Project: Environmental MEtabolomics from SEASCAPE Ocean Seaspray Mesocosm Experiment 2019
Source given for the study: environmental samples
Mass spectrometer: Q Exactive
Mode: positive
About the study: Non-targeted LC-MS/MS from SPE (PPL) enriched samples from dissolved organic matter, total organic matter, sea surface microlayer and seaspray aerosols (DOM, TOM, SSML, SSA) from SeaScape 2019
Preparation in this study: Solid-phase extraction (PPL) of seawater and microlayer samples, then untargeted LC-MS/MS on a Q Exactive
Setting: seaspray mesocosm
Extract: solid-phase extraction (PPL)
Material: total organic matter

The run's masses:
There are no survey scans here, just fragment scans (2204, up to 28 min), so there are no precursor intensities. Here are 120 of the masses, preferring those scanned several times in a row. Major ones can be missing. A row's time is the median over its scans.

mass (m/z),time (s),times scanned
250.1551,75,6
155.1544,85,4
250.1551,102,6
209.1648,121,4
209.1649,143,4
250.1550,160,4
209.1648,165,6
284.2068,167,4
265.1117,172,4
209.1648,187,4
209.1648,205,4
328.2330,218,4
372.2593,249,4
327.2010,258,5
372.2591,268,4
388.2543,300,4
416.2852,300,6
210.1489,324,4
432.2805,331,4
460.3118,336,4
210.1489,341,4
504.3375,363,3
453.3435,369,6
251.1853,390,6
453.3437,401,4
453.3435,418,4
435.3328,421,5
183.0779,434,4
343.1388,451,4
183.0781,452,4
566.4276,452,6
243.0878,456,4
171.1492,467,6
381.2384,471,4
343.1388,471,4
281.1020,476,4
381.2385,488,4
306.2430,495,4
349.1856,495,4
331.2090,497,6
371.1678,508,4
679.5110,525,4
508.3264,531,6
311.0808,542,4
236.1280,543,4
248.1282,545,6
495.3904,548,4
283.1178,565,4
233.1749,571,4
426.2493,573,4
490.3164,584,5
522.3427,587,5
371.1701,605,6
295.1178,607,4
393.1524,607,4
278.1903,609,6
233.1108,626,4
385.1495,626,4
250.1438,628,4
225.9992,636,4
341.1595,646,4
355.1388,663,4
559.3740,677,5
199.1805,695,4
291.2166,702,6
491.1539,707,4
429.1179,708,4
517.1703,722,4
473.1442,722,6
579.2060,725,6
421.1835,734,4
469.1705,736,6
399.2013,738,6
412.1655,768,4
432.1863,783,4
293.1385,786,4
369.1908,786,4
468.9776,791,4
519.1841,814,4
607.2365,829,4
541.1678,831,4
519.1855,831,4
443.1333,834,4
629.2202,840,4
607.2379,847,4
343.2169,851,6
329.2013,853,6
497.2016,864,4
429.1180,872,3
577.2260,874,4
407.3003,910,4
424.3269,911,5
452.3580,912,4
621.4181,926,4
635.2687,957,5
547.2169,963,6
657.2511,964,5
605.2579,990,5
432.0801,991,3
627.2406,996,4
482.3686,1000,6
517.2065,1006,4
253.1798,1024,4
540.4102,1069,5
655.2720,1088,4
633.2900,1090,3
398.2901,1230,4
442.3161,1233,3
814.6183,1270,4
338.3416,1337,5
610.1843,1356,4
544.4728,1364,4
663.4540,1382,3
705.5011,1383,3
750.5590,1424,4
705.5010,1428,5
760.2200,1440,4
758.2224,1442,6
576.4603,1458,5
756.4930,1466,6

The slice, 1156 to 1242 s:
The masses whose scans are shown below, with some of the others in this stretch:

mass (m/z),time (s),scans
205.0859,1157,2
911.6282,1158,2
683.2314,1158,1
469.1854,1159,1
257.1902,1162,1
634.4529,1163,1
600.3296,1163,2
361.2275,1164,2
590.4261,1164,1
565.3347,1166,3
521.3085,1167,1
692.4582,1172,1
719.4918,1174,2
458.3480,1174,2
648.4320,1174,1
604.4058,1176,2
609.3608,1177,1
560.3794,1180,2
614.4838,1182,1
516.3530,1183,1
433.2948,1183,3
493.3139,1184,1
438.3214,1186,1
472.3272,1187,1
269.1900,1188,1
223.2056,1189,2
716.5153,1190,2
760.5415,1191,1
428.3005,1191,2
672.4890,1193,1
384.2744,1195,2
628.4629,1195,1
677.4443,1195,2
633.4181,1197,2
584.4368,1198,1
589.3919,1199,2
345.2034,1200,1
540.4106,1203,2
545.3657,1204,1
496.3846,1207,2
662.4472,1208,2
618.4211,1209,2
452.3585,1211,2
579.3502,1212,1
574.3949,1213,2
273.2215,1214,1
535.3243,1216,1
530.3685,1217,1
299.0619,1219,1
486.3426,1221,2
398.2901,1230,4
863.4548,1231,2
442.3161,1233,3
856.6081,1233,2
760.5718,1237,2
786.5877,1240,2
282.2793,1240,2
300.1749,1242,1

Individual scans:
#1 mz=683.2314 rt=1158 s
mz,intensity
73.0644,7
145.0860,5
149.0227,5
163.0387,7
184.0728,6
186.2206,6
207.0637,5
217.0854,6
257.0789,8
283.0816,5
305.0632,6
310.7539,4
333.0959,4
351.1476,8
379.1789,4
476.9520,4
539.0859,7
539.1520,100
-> C33H40NaO14+; most likely C33H40O14 as [M+Na]+. No structure assigned.
Annotated peaks:
73.0644 = C4H9O+
145.0860 = C7H13O3+
149.0227 = C8H5O3+
163.0387 = C9H7O3+
207.0637 = C9H12NaO4+
217.0854 = C13H13O3+
257.0789 = C13H14NaO4+
283.0816 = C13H15O7+
305.0632 = C13H14NaO7+
333.0959 = C17H17O7+
539.1520 = C26H28NaO11+

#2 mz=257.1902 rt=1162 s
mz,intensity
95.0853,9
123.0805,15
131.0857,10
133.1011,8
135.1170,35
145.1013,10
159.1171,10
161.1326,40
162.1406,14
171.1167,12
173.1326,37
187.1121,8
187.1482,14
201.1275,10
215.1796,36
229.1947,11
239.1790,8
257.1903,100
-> The ion is C18H25O+.
Annotated peaks:
95.0853 = C7H11+
123.0805 = C8H11O+
131.0857 = C10H11+
133.1011 = C10H13+
135.1170 = C10H15+
145.1013 = C11H13+
159.1171 = C12H15+
161.1326 = C12H17+
162.1406 = C12H18+•
171.1167 = C13H15+
173.1326 = C13H17+
187.1121 = C13H15O+
187.1482 = C14H19+
201.1275 = C14H17O+
215.1796 = C16H23+
229.1947 = C17H25+
239.1790 = C18H23+
257.1903 = precursor

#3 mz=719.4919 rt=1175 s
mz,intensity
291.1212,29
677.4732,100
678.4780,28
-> Best ion formula, uncertain: C36H72NaO12+. This ion alone may not settle the call.

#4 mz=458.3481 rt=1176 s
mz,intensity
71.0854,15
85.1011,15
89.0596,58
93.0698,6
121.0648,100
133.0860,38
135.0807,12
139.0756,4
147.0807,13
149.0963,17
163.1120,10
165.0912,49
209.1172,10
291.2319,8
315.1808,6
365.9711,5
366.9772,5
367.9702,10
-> C25H48NO6+; most likely C25H44O6 as [M+NH4]+. No structure assigned.
Possible structures for C25H44O6 [M+NH4]+ (probability):
CCCCCCC(C)(C)c1ccc(OCCOCCOCCOCCOCCO)cc1: 28%
CCCCCCCCCc1ccc(OCCOCCOCCOCCOCCO)cc1: 14%
none of these: 58%
Annotated peaks:
71.0854 = C5H11+
85.1011 = C6H13+
93.0698 = C7H9+
121.0648 = C8H9O+
135.0807 = C9H11O+
139.0756 = C8H11O2+
147.0807 = C10H11O+
149.0963 = C10H13O+
163.1120 = C11H15O+
165.0912 = C10H13O2+
209.1172 = C12H17O3+
315.1808 = C16H27O6+

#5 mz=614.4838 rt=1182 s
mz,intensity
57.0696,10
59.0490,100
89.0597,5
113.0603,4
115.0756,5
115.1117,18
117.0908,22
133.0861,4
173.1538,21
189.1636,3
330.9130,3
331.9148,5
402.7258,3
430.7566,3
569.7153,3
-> C31H68NO10+; most likely C31H64O10 as [M+NH4]+. No structure assigned. Class: Organooxygen compounds.
Possible structures for C31H64O10 [M+NH4]+ (probability):
CCCCOCC(C)OCC(C)OCC(C)OCC(C)OCC(C)OCC(C)OCC(C)OCC(C)OCC(C)O: 46%
CCCCOC(C)COC(C)COC(C)COC(C)COC(C)COC(C)COC(C)COC(C)COC(C)CO: 9%
none of these: 45%
Annotated peaks:
57.0696 = C4H9+
59.0490 = C3H7O+
89.0597 = C4H9O2+
113.0603 = C6H9O2+
115.0756 = C6H11O2+
115.1117 = C7H15O+
117.0908 = C6H13O2+
173.1538 = C10H21O2+

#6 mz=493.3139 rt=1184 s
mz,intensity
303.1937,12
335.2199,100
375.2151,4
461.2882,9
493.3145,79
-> C26H46NaO7+; most likely C26H46O7 as [M+Na]+. No structure assigned.
Annotated peaks:
303.1937 = C17H28NaO3+
335.2199 = C18H32NaO4+
461.2882 = C25H42NaO6+
493.3145 = precursor

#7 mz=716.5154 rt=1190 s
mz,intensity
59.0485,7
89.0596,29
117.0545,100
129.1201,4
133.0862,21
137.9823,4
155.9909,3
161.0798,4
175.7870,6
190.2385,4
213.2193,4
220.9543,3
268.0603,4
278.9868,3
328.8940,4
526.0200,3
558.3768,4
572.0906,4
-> Tentatively CCCCCCCCCCCCOCCOCCOCCOCCOCCOCCOCCOCCOCCOCCOCC(=O)OC or a related isomer (C35H70O13, [M+NH4]+). Class: Carboxylic acids and derivatives.
Annotated peaks:
59.0485 = C3H7O+
89.0596 = C4H9O2+
117.0545 = C5H9O3+
133.0862 = C6H13O3+
161.0798 = C7H13O4+

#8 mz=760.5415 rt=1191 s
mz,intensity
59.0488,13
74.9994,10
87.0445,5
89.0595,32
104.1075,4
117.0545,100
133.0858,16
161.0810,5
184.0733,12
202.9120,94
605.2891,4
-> C37H78NO14+; most likely C37H74O14 as [M+NH4]+. No structure assigned.
Possible structures for C37H74O14 [M+NH4]+ (probability):
CCCCCCCCCCCCOCCOCCOCCOCCOCCOCCOCCOCCOCCOCCOCCOCC(=O)OC: 31%
none of these: 69%
Annotated peaks:
59.0488 = C3H7O+
87.0445 = C4H7O2+
89.0595 = C4H9O2+
117.0545 = C5H9O3+
133.0858 = C6H13O3+
161.0810 = C7H13O4+

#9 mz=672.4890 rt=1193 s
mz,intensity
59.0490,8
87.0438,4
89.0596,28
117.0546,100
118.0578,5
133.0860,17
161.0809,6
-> Tentatively CCCCCCCCCCCCOCCOCCOCCOCCOCCOCCOCCOCCOCCOCC(=O)OC or a related isomer (C33H66O12, [M+NH4]+).
Annotated peaks:
59.0490 = C3H7O+
89.0596 = C4H9O2+
117.0546 = C5H9O3+
133.0860 = C6H13O3+
161.0809 = C7H13O4+

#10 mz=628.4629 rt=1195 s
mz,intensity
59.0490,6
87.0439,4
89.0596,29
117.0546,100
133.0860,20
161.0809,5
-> Tentatively CCCCCCCCCCCCOCCOCCOCCOCCOCCOCCOCCOCCOCC(=O)OC or a related isomer (C31H62O11, [M+NH4]+).
Annotated peaks:
59.0490 = C3H7O+
89.0596 = C4H9O2+
117.0546 = C5H9O3+
133.0860 = C6H13O3+
161.0809 = C7H13O4+

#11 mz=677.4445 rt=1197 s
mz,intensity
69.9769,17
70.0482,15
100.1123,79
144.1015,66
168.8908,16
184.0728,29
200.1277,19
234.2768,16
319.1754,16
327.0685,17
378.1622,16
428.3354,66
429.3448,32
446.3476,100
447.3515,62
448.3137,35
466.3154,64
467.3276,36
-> Comes out with scan 9, and together they fit one molecule, C33H66O12, as [M+NH4]+ there and [M+Na]+ here. So this ion is probably C33H66NaO12+.

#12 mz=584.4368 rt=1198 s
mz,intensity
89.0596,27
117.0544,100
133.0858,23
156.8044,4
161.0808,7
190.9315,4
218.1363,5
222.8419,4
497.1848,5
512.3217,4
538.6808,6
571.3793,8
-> Tentatively CCCCCCCCCCCCOCCOCCOCCOCCOCCOCCOCCOCC(=O)OC or a related isomer (C29H58O10, [M+NH4]+).
Annotated peaks:
89.0596 = C4H9O2+
117.0544 = C5H9O3+
133.0858 = C6H13O3+
161.0808 = C7H13O4+

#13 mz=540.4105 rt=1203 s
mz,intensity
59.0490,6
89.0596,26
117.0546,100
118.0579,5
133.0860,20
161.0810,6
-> [M+NH4]+ of C27H54O9; probably CCCCCCCCCCCCOCCOCCOCCOCCOCCOCCOCC(=O)OC or a near isomer.
Annotated peaks:
59.0490 = C3H7O+
89.0596 = C4H9O2+
117.0546 = C5H9O3+
133.0860 = C6H13O3+
161.0810 = C7H13O4+

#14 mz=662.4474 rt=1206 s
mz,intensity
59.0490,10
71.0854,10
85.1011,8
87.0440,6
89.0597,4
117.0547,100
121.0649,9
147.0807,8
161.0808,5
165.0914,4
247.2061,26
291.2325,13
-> Tentatively CCCCCCCCCc1ccc(OCCOCCOCCOCCOCCOCCOCCOCCOCC(=O)OC)cc1 or a related isomer (C34H60O11, [M+NH4]+).
Possible structures for C34H60O11 [M+NH4]+ (probability):
CCCCCCCCCc1ccc(OCCOCCOCCOCCOCCOCCOCCOCCOCC(=O)OC)cc1: 40%
CCCCCCCCCc1ccc(OCCOCCOCCOCCOCCOCCOCCOCCOCCC(=O)O)cc1: 5%
CCC(C)(C)CC(C)(C)c1ccc(OCCOCCOCCOCCOCCOCCOCCOCCOCC(=O)OC)cc1 (in silico): 3%
none of these: 52%
Annotated peaks:
59.0490 = C3H7O+
71.0854 = C5H11+
85.1011 = C6H13+
87.0440 = C4H7O2+
117.0547 = C5H9O3+
121.0649 = C8H9O+
147.0807 = C10H11O+
161.0808 = C7H13O4+
247.2061 = C17H27O+
291.2325 = C19H31O2+

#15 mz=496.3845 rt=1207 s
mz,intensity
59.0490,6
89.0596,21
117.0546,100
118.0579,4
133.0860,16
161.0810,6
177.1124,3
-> [M+NH4]+ of C25H50O8; probably CCCCCCCCCCCCOCCOCCOCCOCCOCCOCC(=O)OC or a near isomer.
Annotated peaks:
59.0490 = C3H7O+
89.0596 = C4H9O2+
117.0546 = C5H9O3+
133.0860 = C6H13O3+
161.0810 = C7H13O4+

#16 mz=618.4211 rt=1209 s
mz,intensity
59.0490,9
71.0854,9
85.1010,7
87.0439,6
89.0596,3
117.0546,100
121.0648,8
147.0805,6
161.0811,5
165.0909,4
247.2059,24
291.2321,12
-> Tentatively CCCCCCCCCc1ccc(OCCOCCOCCOCCOCCOCCOCCOCC(=O)OC)cc1 or a related isomer (C32H56O10, [M+NH4]+).
Possible structures for C32H56O10 [M+NH4]+ (probability):
CCCCCCCCCc1ccc(OCCOCCOCCOCCOCCOCCOCCOCC(=O)OC)cc1: 35%
CCCCCCCCCc1ccc(OCCOCCOCCOCCOCCOCCOCCOCCC(=O)O)cc1: 7%
none of these: 58%
Annotated peaks:
59.0490 = C3H7O+
71.0854 = C5H11+
85.1010 = C6H13+
87.0439 = C4H7O2+
117.0546 = C5H9O3+
121.0648 = C8H9O+
147.0805 = C10H11O+
161.0811 = C7H13O4+
165.0909 = C10H13O2+
247.2059 = C17H27O+
291.2321 = C19H31O2+

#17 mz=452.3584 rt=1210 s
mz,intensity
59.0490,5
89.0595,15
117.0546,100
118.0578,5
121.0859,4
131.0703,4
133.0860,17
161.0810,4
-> Tentatively CCCCCCCCCCCCOCCOCCOCCOCCOCC(=O)OC or a related isomer (C23H46O7, [M+NH4]+).
Annotated peaks:
59.0490 = C3H7O+
89.0595 = C4H9O2+
117.0546 = C5H9O3+
133.0860 = C6H13O3+
161.0810 = C7H13O4+

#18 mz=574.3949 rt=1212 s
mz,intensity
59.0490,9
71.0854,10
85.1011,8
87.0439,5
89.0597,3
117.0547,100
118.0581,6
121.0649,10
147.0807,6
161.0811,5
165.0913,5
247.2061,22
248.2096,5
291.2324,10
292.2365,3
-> Tentatively CCCCCCCCCc1ccc(OCCOCCOCCOCCOCCOCCOCC(=O)OC)cc1 or a related isomer (C30H52O9, [M+NH4]+).
Possible structures for C30H52O9 [M+NH4]+ (probability):
CCCCCCCCCc1ccc(OCCOCCOCCOCCOCCOCCOCC(=O)OC)cc1: 41%
CCCCCCCCCc1ccc(OCCOCCOCCOCCOCCOCCOCCC(=O)O)cc1: 19%
none of these: 40%
Annotated peaks:
59.0490 = C3H7O+
71.0854 = C5H11+
85.1011 = C6H13+
87.0439 = C4H7O2+
117.0547 = C5H9O3+
121.0649 = C8H9O+
147.0807 = C10H11O+
161.0811 = C7H13O4+
165.0913 = C10H13O2+
247.2061 = C17H27O+
291.2324 = C19H31O2+

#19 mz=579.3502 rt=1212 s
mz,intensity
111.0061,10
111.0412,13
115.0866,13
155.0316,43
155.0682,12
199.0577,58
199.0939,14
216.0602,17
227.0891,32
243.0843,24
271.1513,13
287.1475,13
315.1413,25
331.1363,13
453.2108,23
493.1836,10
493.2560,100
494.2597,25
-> Appears at about the same time as scan 18, and together they fit one molecule, C30H52O9, as [M+NH4]+ there and [M+Na]+ here. That would make the ion C30H52NaO9+.
Annotated peaks:
111.0061 = C3H4NaO3+
111.0412 = C4H8NaO2+
155.0316 = C5H8NaO4+
155.0682 = C6H12NaO3+
199.0577 = C7H12NaO5+
199.0939 = C8H16NaO4+
227.0891 = C9H16NaO5+
243.0843 = C9H16NaO6+
271.1513 = C12H24NaO5+
315.1413 = C13H24NaO7+
331.1363 = C13H24NaO8+
453.2108 = C21H34NaO9+

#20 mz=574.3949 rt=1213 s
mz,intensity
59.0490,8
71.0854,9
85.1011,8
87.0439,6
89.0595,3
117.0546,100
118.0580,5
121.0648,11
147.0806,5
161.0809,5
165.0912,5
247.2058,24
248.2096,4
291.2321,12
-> Tentatively CCCCCCCCCc1ccc(OCCOCCOCCOCCOCCOCCOCC(=O)OC)cc1 or a related isomer (C30H52O9, [M+NH4]+). Class: Phenol ethers.
Possible structures for C30H52O9 [M+NH4]+ (probability):
CCCCCCCCCc1ccc(OCCOCCOCCOCCOCCOCCOCC(=O)OC)cc1: 41%
CCCCCCCCCc1ccc(OCCOCCOCCOCCOCCOCCOCCC(=O)O)cc1: 19%
none of these: 40%
Annotated peaks:
59.0490 = C3H7O+
71.0854 = C5H11+
85.1011 = C6H13+
87.0439 = C4H7O2+
117.0546 = C5H9O3+
121.0648 = C8H9O+
147.0806 = C10H11O+
161.0809 = C7H13O4+
165.0912 = C10H13O2+
247.2058 = C17H27O+
291.2321 = C19H31O2+

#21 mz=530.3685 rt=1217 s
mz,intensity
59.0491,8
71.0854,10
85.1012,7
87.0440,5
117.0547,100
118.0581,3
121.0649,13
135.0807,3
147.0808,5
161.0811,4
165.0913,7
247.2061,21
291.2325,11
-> Tentatively CCCCCCCCCc1ccc(OCCOCCOCCOCCOCCOCC(=O)OC)cc1 or a related isomer (C28H48O8, [M+NH4]+).
Possible structures for C28H48O8 [M+NH4]+ (probability):
CCCCCCCCCc1ccc(OCCOCCOCCOCCOCCOCC(=O)OC)cc1: 27%
CCCCCCC(C)(C)c1ccc(OCCOCCOCCOCCOCCOCC(=O)OC)cc1 (in silico): 9%
none of these: 64%
Annotated peaks:
59.0491 = C3H7O+
71.0854 = C5H11+
85.1012 = C6H13+
87.0440 = C4H7O2+
117.0547 = C5H9O3+
121.0649 = C8H9O+
147.0808 = C10H11O+
161.0811 = C7H13O4+
165.0913 = C10H13O2+
247.2061 = C17H27O+
291.2325 = C19H31O2+

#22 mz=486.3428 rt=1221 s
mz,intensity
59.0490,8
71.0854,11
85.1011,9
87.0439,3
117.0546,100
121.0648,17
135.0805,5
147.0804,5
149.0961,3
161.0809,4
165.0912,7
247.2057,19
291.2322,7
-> Tentatively CCCCCCCCCc1ccc(OCCOCCOCCOCCOCC(=O)OC)cc1 or a related isomer (C26H44O7, [M+NH4]+).
Possible structures for C26H44O7 [M+NH4]+ (probability):
CCCCCCCCCc1ccc(OCCOCCOCCOCCOCC(=O)OC)cc1: 27%
none of these: 73%
Annotated peaks:
59.0490 = C3H7O+
71.0854 = C5H11+
85.1011 = C6H13+
117.0546 = C5H9O3+
121.0648 = C8H9O+
135.0805 = C9H11O+
147.0804 = C10H11O+
165.0912 = C10H13O2+
247.2057 = C17H27O+
291.2322 = C19H31O2+

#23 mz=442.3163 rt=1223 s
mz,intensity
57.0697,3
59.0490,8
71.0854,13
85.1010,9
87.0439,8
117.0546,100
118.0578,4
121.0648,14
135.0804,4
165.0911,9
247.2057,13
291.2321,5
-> Tentatively CCCCCCCCCc1ccc(OCCOCCOCCOCC(=O)OC)cc1 or a related isomer (C24H40O6, [M+NH4]+). Class: Phenol ethers.
Possible structures for C24H40O6 [M+NH4]+ (probability):
CCCCCCCCCc1ccc(OCCOCCOCCOCC(=O)OC)cc1: 43%
CCCCCCC(C)(C)c1ccc(OCCOCCOCCOCC(=O)OC)cc1 (in silico): 4%
none of these: 53%
Annotated peaks:
59.0490 = C3H7O+
71.0854 = C5H11+
85.1010 = C6H13+
87.0439 = C4H7O2+
117.0546 = C5H9O3+
121.0648 = C8H9O+
135.0804 = C9H11O+
165.0911 = C10H13O2+
247.2057 = C17H27O+
291.2321 = C19H31O2+

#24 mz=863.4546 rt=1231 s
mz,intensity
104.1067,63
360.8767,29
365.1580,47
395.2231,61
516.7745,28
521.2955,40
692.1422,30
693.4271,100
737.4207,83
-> Best ion formula, uncertain: C47H68NaO13+. This ion alone may not settle the call.

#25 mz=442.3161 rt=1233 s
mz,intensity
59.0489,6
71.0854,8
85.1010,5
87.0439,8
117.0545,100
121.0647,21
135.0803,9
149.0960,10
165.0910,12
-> The ion is C24H44NO6+.
Annotated peaks:
59.0489 = C3H7O+
71.0854 = C5H11+
85.1010 = C6H13+
87.0439 = C4H7O2+
117.0545 = C5H9O3+
121.0647 = C8H9O+
135.0803 = C9H11O+
149.0960 = C10H13O+
165.0910 = C10H13O2+

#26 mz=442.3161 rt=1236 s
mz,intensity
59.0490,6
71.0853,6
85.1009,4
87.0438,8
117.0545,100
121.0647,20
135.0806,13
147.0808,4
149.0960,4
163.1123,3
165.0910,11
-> Tentatively CCCCCCCCCc1ccc(OCCOCCOCCOCC(=O)OC)cc1 or a related isomer (C24H40O6, [M+NH4]+). Class: Phenol ethers.
Possible structures for C24H40O6 [M+NH4]+ (probability):
CCCCCCCCCc1ccc(OCCOCCOCCOCC(=O)OC)cc1: 43%
CCCCCCC(C)(C)c1ccc(OCCOCCOCCOCC(=O)OC)cc1 (in silico): 4%
none of these: 53%
Annotated peaks:
59.0490 = C3H7O+
71.0853 = C5H11+
87.0438 = C4H7O2+
117.0545 = C5H9O3+
121.0647 = C8H9O+
135.0806 = C9H11O+
149.0960 = C10H13O+
165.0910 = C10H13O2+

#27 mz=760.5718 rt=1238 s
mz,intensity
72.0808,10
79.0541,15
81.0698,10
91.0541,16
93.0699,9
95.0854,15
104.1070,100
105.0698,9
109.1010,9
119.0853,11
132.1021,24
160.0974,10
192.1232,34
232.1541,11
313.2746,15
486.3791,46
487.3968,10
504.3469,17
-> C45H78NO8+; most likely C45H77NO8 as [M+H]+. No structure assigned.
Annotated peaks:
72.0808 = C4H10N+
79.0541 = C6H7+
81.0698 = C6H9+
91.0541 = C7H7+
93.0699 = C7H9+
95.0854 = C7H11+
104.1070 = C5H14NO+
105.0698 = C8H9+
109.1010 = C8H13+
119.0853 = C9H11+
132.1021 = C6H14NO2+
160.0974 = C7H14NO3+
192.1232 = C8H18NO4+
232.1541 = C11H22NO4+
313.2746 = C19H37O3+
486.3791 = C27H52NO6+

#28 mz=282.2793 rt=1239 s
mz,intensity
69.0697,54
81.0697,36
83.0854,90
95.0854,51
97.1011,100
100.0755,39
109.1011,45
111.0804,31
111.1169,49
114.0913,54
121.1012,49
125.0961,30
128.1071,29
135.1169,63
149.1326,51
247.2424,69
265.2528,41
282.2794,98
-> Tentatively the lipid FA 18:1 amide (C18H35NO, [M+H]+).
Annotated peaks:
69.0697 = C5H9+
81.0697 = C6H9+
83.0854 = C6H11+
95.0854 = C7H11+
97.1011 = C7H13+
100.0755 = C5H10NO+
109.1011 = C8H13+
111.0804 = C7H11O+
111.1169 = C8H15+
114.0913 = C6H12NO+
121.1012 = C9H13+
125.0961 = C8H13O+
128.1071 = C7H14NO+
135.1169 = C10H15+
149.1326 = C11H17+
247.2424 = C18H31+
265.2528 = C18H33O+
282.2794 = precursor

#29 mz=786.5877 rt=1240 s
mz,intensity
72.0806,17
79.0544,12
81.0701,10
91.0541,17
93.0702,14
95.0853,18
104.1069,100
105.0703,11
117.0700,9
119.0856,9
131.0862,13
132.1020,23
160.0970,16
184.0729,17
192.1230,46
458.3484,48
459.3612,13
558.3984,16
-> Best ion formula, uncertain: C47H80NO8+.
Annotated peaks:
72.0806 = C4H10N+
79.0544 = C6H7+
81.0701 = C6H9+
91.0541 = C7H7+
93.0702 = C7H9+
95.0853 = C7H11+
104.1069 = C5H14NO+
105.0703 = C8H9+
117.0700 = C9H9+
119.0856 = C9H11+
131.0862 = C10H11+
132.1020 = C6H14NO2+
160.0970 = C7H14NO3+
192.1230 = C8H18NO4+
458.3484 = C25H48NO6+
558.3984 = C30H56NO8+

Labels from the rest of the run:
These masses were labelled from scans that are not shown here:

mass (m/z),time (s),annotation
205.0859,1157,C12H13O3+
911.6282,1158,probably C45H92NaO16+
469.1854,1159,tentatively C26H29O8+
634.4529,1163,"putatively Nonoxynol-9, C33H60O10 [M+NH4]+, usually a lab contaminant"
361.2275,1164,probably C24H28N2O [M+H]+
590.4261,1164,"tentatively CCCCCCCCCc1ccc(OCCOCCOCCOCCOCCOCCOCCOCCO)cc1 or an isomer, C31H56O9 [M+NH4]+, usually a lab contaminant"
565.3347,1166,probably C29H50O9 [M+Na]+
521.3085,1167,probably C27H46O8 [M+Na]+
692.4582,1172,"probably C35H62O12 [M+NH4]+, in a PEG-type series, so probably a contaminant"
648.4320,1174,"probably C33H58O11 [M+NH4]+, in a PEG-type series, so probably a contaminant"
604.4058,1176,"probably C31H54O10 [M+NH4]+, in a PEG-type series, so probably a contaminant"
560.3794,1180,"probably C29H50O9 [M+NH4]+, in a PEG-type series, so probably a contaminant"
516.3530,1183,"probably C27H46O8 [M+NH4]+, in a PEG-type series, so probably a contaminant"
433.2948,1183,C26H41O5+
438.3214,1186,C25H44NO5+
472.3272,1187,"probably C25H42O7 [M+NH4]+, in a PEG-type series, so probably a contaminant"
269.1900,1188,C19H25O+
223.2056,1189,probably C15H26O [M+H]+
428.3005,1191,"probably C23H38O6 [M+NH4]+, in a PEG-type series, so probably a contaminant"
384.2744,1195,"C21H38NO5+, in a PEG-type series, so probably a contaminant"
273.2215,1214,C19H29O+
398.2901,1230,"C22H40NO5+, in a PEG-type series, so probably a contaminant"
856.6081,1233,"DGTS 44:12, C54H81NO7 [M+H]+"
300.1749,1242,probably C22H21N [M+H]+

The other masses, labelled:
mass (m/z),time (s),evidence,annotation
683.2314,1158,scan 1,probably C33H40O14 [M+Na]+
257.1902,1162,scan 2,C18H25O+
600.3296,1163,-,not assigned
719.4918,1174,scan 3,tentatively C36H72NaO12+
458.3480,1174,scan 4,probably C25H44O6 [M+NH4]+
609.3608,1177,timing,"probably [M+Na]+ of the molecule that gives 604.4058 (C31H54O10), in a PEG-type series, so probably a contaminant"
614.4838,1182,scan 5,probably C31H64O10 [M+NH4]+
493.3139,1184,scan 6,probably C26H46O7 [M+Na]+
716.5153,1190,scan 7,"tentatively CCCCCCCCCCCCOCCOCCOCCOCCOCCOCCOCCOCCOCCOCCOCC(=O)OC or an isomer, C35H70O13 [M+NH4]+, usually a lab contaminant"
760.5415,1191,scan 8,"probably C37H74O14 [M+NH4]+, in a PEG-type series, so probably a contaminant"
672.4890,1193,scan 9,"tentatively CCCCCCCCCCCCOCCOCCOCCOCCOCCOCCOCCOCCOCCOCC(=O)OC or an isomer, C33H66O12 [M+NH4]+, usually a lab contaminant"
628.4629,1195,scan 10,"tentatively CCCCCCCCCCCCOCCOCCOCCOCCOCCOCCOCCOCCOCC(=O)OC or an isomer, C31H62O11 [M+NH4]+, usually a lab contaminant"
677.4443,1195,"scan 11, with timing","probably [M+Na]+ of the molecule that gives 672.4890 (C33H66O12), usually a lab contaminant"
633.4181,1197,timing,"probably [M+Na]+ of the molecule that gives 628.4629 (C31H62O11), usually a lab contaminant"
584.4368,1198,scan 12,"tentatively CCCCCCCCCCCCOCCOCCOCCOCCOCCOCCOCCOCC(=O)OC or an isomer, C29H58O10 [M+NH4]+, usually a lab contaminant"
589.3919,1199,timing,"probably [M+Na]+ of the molecule that gives 584.4368 (tentatively CCCCCCCCCCCCOCCOCCOCCOCCOCCOCCOCCOCC(=O)OC or an isomer), usually a lab contaminant"
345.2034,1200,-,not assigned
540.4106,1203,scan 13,"likely CCCCCCCCCCCCOCCOCCOCCOCCOCCOCCOCC(=O)OC or an isomer, C27H54O9 [M+NH4]+, usually a lab contaminant"
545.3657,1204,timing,"probably [M+Na]+ of the molecule that gives 540.4106 (likely CCCCCCCCCCCCOCCOCCOCCOCCOCCOCCOCC(=O)OC or an isomer), usually a lab contaminant"
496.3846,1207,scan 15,"likely CCCCCCCCCCCCOCCOCCOCCOCCOCCOCC(=O)OC or an isomer, C25H50O8 [M+NH4]+, usually a lab contaminant"
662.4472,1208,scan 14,"tentatively CCCCCCCCCc1ccc(OCCOCCOCCOCCOCCOCCOCCOCCOCC(=O)OC)cc1 or an isomer, C34H60O11 [M+NH4]+, usually a lab contaminant"
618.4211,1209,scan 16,"tentatively CCCCCCCCCc1ccc(OCCOCCOCCOCCOCCOCCOCCOCC(=O)OC)cc1 or an isomer, C32H56O10 [M+NH4]+, usually a lab contaminant"
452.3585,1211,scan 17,"tentatively CCCCCCCCCCCCOCCOCCOCCOCCOCC(=O)OC or an isomer, C23H46O7 [M+NH4]+, usually a lab contaminant"
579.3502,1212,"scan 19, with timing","probably [M+Na]+ of the molecule that gives 574.3949 (C30H52O9), usually a lab contaminant"
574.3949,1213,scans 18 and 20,"tentatively CCCCCCCCCc1ccc(OCCOCCOCCOCCOCCOCCOCC(=O)OC)cc1 or an isomer, C30H52O9 [M+NH4]+, usually a lab contaminant"
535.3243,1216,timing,"probably [M+Na]+ of the molecule that gives 530.3685 (tentatively CCCCCCCCCc1ccc(OCCOCCOCCOCCOCCOCC(=O)OC)cc1 or an isomer), usually a lab contaminant"
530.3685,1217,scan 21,"tentatively CCCCCCCCCc1ccc(OCCOCCOCCOCCOCCOCC(=O)OC)cc1 or an isomer, C28H48O8 [M+NH4]+, usually a lab contaminant"
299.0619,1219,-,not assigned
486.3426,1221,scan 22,"tentatively CCCCCCCCCc1ccc(OCCOCCOCCOCCOCC(=O)OC)cc1 or an isomer, C26H44O7 [M+NH4]+, usually a lab contaminant"
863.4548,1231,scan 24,tentatively C47H68NaO13+
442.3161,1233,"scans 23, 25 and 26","tentatively CCCCCCCCCc1ccc(OCCOCCOCCOCC(=O)OC)cc1 or an isomer, C24H40O6 [M+NH4]+, usually a lab contaminant"
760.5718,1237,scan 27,probably C45H77NO8 [M+H]+
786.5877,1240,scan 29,tentatively C47H80NO8+
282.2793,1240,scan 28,"tentatively FA 18:1 amide, C18H35NO [M+H]+, usually a lab contaminant"

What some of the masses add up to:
- At 1176 s, 2 masses probably come from one molecule, C31H54O10, in a PEG-type series, so probably a contaminant: 604.4058 [M+NH4]+ and 609.3608 [M+Na]+.
- At 1193 s, 2 masses probably come from one molecule, tentatively CCCCCCCCCCCCOCCOCCOCCOCCOCCOCCOCCOCCOCCOCC(=O)OC or an isomer (C33H66O12), usually a lab contaminant: 672.4890 [M+NH4]+ and 677.4443 [M+Na]+.
- At 1195 s, 2 masses probably come from one molecule, tentatively CCCCCCCCCCCCOCCOCCOCCOCCOCCOCCOCCOCCOCC(=O)OC or an isomer (C31H62O11), usually a lab contaminant: 628.4629 [M+NH4]+ and 633.4181 [M+Na]+.
- At 1198 s, 2 masses probably come from one molecule, tentatively CCCCCCCCCCCCOCCOCCOCCOCCOCCOCCOCCOCC(=O)OC or an isomer (C29H58O10), usually a lab contaminant: 584.4368 [M+NH4]+ and 589.3919 [M+Na]+.
- At 1203 s, 2 masses probably come from one molecule, likely CCCCCCCCCCCCOCCOCCOCCOCCOCCOCCOCC(=O)OC or an isomer (C27H54O9), usually a lab contaminant: 540.4106 [M+NH4]+ and 545.3657 [M+Na]+.
- At 1213 s, 2 masses probably come from one molecule, tentatively CCCCCCCCCc1ccc(OCCOCCOCCOCCOCCOCCOCC(=O)OC)cc1 or an isomer (C30H52O9), usually a lab contaminant: 574.3949 [M+NH4]+ and 579.3502 [M+Na]+.
- At 1217 s, 2 masses probably come from one molecule, tentatively CCCCCCCCCc1ccc(OCCOCCOCCOCCOCCOCC(=O)OC)cc1 or an isomer (C28H48O8), usually a lab contaminant: 530.3685 [M+NH4]+ and 535.3243 [M+Na]+.